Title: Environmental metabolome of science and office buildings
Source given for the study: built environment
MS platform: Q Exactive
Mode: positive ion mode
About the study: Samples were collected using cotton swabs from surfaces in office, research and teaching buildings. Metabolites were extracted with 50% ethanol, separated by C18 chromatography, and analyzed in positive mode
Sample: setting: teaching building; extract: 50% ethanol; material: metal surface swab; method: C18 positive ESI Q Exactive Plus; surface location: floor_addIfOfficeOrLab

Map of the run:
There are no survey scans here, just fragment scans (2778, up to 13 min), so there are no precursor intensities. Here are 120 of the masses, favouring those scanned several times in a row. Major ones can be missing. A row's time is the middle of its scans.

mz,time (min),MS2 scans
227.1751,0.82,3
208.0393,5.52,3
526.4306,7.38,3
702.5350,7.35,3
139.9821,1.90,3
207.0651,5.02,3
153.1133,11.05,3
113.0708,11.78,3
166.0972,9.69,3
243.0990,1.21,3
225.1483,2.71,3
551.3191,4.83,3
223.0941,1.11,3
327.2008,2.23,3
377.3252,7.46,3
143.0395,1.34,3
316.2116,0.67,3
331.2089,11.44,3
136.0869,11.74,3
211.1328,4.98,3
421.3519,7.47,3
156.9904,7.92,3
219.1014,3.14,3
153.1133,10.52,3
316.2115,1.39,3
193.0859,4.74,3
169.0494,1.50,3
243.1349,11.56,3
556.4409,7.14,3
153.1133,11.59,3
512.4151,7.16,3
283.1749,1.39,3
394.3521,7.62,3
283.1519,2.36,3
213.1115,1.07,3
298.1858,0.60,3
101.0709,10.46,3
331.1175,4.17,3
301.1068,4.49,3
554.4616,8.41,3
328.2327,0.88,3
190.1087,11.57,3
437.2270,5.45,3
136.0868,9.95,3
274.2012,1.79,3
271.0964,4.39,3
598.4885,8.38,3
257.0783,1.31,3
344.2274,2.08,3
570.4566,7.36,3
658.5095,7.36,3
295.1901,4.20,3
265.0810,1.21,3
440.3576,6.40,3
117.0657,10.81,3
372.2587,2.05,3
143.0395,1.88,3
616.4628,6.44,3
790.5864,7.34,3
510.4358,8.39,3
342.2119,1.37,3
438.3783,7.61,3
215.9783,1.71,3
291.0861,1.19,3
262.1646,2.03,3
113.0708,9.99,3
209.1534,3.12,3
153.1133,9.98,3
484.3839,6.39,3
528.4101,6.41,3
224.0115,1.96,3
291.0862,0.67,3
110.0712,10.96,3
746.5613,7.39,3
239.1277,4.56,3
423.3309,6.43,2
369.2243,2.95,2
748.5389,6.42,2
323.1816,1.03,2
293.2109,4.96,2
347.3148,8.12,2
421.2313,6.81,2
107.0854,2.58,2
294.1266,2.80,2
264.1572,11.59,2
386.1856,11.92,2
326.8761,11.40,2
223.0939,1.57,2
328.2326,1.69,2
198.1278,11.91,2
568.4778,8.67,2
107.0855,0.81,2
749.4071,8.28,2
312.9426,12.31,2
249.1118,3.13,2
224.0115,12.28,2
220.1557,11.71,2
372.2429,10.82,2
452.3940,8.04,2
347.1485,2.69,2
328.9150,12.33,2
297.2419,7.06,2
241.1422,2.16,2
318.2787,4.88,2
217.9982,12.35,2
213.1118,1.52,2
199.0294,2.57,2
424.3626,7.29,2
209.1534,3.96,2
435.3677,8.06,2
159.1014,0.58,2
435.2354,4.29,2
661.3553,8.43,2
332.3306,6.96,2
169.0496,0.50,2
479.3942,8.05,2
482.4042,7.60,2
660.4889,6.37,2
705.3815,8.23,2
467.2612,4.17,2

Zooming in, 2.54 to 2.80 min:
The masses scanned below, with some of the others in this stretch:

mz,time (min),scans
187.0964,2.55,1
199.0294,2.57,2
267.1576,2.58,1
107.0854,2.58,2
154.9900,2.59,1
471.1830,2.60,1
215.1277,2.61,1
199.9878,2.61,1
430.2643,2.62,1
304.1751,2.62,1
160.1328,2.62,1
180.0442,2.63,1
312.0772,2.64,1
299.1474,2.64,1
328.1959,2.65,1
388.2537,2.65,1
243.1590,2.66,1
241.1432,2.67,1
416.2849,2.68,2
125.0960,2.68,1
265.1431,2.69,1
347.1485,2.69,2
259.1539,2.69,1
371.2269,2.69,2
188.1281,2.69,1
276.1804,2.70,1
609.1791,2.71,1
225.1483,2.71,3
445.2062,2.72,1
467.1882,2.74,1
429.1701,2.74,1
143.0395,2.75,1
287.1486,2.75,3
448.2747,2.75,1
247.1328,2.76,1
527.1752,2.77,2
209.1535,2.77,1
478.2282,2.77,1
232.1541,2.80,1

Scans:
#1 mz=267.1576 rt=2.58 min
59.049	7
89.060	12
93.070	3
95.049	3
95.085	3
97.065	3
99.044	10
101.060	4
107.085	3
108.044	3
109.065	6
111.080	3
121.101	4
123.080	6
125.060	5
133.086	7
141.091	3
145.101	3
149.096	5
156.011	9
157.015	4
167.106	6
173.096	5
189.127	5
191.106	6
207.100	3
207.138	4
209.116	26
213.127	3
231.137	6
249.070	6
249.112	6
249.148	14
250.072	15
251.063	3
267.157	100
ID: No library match. No confident formula. Mass differences fit 2 H2O to 231.137, 3 H2O to 213.127, C6H10O4 to 121.101. Low-mass fragments fit 133.086 C6H13O3+, 123.080 C8H11O+, 99.044 C5H7O2+, 89.060 C4H9O2+, 59.049 C3H7O+.

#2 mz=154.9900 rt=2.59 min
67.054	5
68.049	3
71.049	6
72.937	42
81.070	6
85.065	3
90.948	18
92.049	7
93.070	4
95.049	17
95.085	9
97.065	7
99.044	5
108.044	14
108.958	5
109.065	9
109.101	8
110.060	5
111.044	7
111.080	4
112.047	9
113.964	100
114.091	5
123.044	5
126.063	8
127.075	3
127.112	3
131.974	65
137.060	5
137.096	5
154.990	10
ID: Likely iron adduct ion: FeC4H7N2O+. (p = 0.96)

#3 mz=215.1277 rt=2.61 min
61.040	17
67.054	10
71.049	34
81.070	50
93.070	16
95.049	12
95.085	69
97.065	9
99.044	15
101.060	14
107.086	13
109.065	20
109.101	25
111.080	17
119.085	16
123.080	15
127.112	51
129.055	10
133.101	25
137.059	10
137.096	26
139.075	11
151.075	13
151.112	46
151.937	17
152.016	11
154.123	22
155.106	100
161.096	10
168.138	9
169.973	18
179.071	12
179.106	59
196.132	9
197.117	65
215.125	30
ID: Fragment formulas: 197.117 C11H17O3+, 155.106 C9H15O2+, 95.085 C7H11+. The ion is C11H19O4+. (p = 1.00)

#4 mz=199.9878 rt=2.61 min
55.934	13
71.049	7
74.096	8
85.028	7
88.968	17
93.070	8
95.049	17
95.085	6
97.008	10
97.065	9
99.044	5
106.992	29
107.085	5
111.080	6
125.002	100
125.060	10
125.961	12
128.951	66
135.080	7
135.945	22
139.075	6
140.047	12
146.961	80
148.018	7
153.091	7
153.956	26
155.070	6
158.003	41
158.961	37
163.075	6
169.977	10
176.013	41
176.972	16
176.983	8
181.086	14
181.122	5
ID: Likely iron adduct ion: FeC5H8N2O3+. (p = 0.95)

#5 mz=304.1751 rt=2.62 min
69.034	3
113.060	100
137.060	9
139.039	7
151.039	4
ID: Assigned ions: 151.039 C8H7O3+, 139.039 C7H7O3+, 137.060 C8H9O2+, 113.060 C6H9O2+. [M+NH4]+ of C14H22O6; best candidate, uncertain: C=C(C)C(=O)OCCOCCOCCOC(=O)C(=C)C. (p = 0.66).
Structure candidates for C14H22O6 [M+NH4]+, most likely first: 0.66 C=C(C)C(=O)OCCOCCOCCOC(=O)C(=C)C; 0.03 9,10-dihydro-(6R,11R,12R,14R)-colletodiol, CC1CC(O)C(O)CCC(=O)OC(C)CC=CC(=O)O1; 0.03 8-[2-(2-methylprop-2-enoyloxy)ethoxy]-8-oxooctanoic acid, C=C(C)C(=O)OCCOC(=O)CCCCCCC(=O)O; 0.28 other

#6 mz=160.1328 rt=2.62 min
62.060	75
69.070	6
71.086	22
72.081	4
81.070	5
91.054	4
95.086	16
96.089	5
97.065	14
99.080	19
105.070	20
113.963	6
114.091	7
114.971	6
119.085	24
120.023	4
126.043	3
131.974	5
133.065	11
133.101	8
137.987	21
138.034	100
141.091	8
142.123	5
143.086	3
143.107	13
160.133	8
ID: Fragment formulas: 143.107 C8H15O2+, 99.080 C6H11O+, 97.065 C6H9O+, 95.086 C7H11+, 71.086 C5H11+, 62.060 C2H8NO+. The ion is C8H18NO2+. Much of the strong signal is not assigned to this ion.

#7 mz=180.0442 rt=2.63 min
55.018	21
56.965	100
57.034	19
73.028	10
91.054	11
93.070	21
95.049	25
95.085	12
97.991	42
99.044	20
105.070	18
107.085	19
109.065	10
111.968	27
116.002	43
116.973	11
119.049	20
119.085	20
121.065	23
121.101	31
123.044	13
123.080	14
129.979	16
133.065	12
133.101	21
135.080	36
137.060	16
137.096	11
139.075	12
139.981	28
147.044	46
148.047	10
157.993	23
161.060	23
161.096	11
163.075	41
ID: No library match. No confident formula. Low-mass fragments fit 105.070 C8H9+, 73.028 C3H5O2+, 57.034 C3H5O+, 55.018 C3H3O+.

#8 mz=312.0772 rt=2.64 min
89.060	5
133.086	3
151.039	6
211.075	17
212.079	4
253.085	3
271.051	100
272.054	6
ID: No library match. Tentative formulas, best first: C18H15ClNO2+, score 0.11.

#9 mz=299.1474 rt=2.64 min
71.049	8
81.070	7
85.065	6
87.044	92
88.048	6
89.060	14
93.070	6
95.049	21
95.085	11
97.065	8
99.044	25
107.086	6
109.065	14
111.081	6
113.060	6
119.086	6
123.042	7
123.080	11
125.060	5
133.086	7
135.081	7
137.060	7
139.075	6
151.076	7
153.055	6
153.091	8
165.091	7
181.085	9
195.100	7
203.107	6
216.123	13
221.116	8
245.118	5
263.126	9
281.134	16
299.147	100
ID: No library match. Tentative formulas, best first: C14H20N4NaO2+, score 0.09. Low-mass fragments fit 109.065 C7H9O+, 99.044 C5H7O2+, 95.049 C6H7O+, 89.060 C4H9O2+, 87.044 C4H7O2+.

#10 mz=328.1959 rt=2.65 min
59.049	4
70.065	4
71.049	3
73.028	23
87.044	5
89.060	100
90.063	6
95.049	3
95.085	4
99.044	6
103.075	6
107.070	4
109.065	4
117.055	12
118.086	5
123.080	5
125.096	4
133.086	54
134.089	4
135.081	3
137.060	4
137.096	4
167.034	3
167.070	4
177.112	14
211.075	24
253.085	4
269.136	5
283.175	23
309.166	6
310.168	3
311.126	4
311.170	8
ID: Peaks explained: 283.175 C12H27O7+, 133.086 C6H13O3+, 89.060 C4H9O2+, 73.028 C3H5O2+. Likely O=COCCOCCOCCOCCOCCOCCO (C13H26O8, [M+NH4]+). (p = 0.71). Class: Carboxylic acids and derivatives.
Structure candidates for C13H26O8 [M+NH4]+, most likely first: 0.71 O=COCCOCCOCCOCCOCCOCCO; 0.29 other

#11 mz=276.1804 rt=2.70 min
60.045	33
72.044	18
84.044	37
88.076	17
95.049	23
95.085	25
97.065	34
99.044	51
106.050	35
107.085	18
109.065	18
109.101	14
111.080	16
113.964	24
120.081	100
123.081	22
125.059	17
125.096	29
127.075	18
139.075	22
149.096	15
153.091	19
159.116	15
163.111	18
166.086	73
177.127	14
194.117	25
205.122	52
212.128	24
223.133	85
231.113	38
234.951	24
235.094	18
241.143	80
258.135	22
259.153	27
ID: Assigned ions: 241.143 C13H21O4+, 223.133 C13H19O3+. The ion is C13H26NO5+. (p = 1.00)

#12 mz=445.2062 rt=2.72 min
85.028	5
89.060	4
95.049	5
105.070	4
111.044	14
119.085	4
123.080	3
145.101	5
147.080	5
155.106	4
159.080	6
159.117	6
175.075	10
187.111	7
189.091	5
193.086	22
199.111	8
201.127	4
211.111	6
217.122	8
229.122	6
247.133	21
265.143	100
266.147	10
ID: Losses: C6H12O6 (a hexose) to 265.143. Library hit: CC(C=CC1(O)C2(C)COC1(C)CC(OC1OC(CO)C(O)C(O)C1O)C2)=CC(=O)O; C21H32O10; [M+H]+. Stereochemistry is not determined.

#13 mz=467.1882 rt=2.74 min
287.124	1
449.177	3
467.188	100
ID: Appears at about the same time as scan 12, and the two masses fit one molecule, C21H32O10, as [M+H]+ there and [M+Na]+ here. That would make the ion C21H32NaO10+.

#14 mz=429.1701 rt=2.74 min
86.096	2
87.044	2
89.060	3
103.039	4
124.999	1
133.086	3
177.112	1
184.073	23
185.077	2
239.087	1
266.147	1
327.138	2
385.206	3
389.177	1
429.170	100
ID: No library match. No confident formula. Low-mass fragments fit 133.086 C6H13O3+, 103.039 C4H7O3+, 89.060 C4H9O2+, 87.044 C4H7O2+, 86.096 C5H12N+.

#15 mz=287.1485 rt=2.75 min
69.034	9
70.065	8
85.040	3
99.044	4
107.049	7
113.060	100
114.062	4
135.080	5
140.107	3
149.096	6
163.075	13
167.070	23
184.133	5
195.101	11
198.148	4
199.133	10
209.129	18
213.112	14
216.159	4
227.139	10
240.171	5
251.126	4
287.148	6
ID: C14H23O6+; most likely C14H22O6 as [M+H]+. No structure assigned. This scan alone may not settle the call. (p = 0.78).
Structure candidates for C14H22O6 [M+H]+, most likely first: 0.38 C=C(C)C(=O)OCCOCCOCCOC(=O)C(=C)C; 0.62 other

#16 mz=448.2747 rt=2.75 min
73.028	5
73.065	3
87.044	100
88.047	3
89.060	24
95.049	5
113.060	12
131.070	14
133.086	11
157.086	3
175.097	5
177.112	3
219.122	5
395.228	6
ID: Assigned ions: 89.060 C4H9O2+, 87.044 C4H7O2+. Best ion formula, uncertain: C18H42NO11+. (p = 0.66)

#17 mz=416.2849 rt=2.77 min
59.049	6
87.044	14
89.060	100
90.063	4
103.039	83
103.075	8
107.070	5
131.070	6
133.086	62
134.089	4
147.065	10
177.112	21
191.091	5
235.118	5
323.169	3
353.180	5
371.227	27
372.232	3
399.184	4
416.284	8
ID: Assigned product ions: 133.086 C6H13O3+, 103.039 C4H7O3+, 89.060 C4H9O2+. C18H42NO9+; most likely C18H38O9 as [M+NH4]+. No structure assigned. (p = 0.76) Class: Organooxygen compounds.

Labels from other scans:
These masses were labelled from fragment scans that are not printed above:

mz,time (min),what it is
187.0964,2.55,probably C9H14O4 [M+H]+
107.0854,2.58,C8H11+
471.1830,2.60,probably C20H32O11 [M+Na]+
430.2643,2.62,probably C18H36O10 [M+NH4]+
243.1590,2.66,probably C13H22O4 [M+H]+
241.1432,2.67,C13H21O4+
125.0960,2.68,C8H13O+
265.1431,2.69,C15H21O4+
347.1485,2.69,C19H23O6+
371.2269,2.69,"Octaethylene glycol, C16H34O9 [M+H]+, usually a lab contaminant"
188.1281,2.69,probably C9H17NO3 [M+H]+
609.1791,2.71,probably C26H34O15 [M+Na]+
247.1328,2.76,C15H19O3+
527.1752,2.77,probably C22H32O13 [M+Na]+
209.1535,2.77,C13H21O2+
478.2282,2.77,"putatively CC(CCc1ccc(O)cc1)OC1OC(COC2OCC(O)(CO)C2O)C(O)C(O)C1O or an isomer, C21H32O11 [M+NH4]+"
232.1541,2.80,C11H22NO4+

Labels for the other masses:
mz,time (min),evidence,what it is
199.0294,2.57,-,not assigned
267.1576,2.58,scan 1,not assigned
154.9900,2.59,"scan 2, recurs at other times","probably an iron adduct ion (perhaps background, or a peak's tail)"
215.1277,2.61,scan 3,C11H19O4+
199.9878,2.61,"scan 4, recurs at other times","probably an iron adduct ion (perhaps background, or a peak's tail)"
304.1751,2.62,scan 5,"tentatively C=C(C)C(=O)OCCOCCOCCOC(=O)C(=C)C, C14H22O6 [M+NH4]+, usually a lab contaminant"
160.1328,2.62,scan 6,probably C8H18NO2+ (the spectrum may be mixed)
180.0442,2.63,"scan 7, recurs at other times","not assigned (perhaps background, or a peak's tail)"
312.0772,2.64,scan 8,not assigned
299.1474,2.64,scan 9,not assigned
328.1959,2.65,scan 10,"likely O=COCCOCCOCCOCCOCCOCCO, C13H26O8 [M+NH4]+, usually a lab contaminant"
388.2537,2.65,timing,"probably [M+NH4]+ of the molecule that gives 371.2269 (Octaethylene glycol), usually a lab contaminant"
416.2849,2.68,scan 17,"probably C18H38O9 [M+NH4]+, in a PEG-type series, so probably a contaminant"
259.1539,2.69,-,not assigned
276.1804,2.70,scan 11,C13H26NO5+
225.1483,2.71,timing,probably [M+H-H2O]+ of the molecule that gives 243.1590 (C13H22O4)
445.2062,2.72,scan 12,"putatively CC(C=CC1(O)C2(C)COC1(C)CC(OC1OC(CO)C(O)C(O)C1O)C2)=CC(=O)O or an isomer, C21H32O10 [M+H]+"
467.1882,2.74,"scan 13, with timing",probably [M+Na]+ of the molecule that gives 445.2062 (C21H32O10)
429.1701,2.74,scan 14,not assigned
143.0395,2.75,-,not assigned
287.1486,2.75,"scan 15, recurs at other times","probably C14H22O6 [M+H]+ (perhaps background, or a peak's tail)"
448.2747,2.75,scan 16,tentatively C18H42NO11+

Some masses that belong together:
- At 2.66 min, 2 masses probably come from one molecule, C13H22O4: 243.1590 [M+H]+ and 225.1483 [M+H-H2O]+.
- At 2.69 min, 2 masses probably come from one molecule, Octaethylene glycol (C16H34O9), usually a lab contaminant: 371.2269 [M+H]+ and 388.2537 [M+NH4]+.
- At 2.72 min, 2 masses probably come from one molecule, putatively CC(C=CC1(O)C2(C)COC1(C)CC(OC1OC(CO)C(O)C(O)C1O)C2)=CC(=O)O or an isomer (C21H32O10): 445.2062 [M+H]+ and 467.1882 [M+Na]+.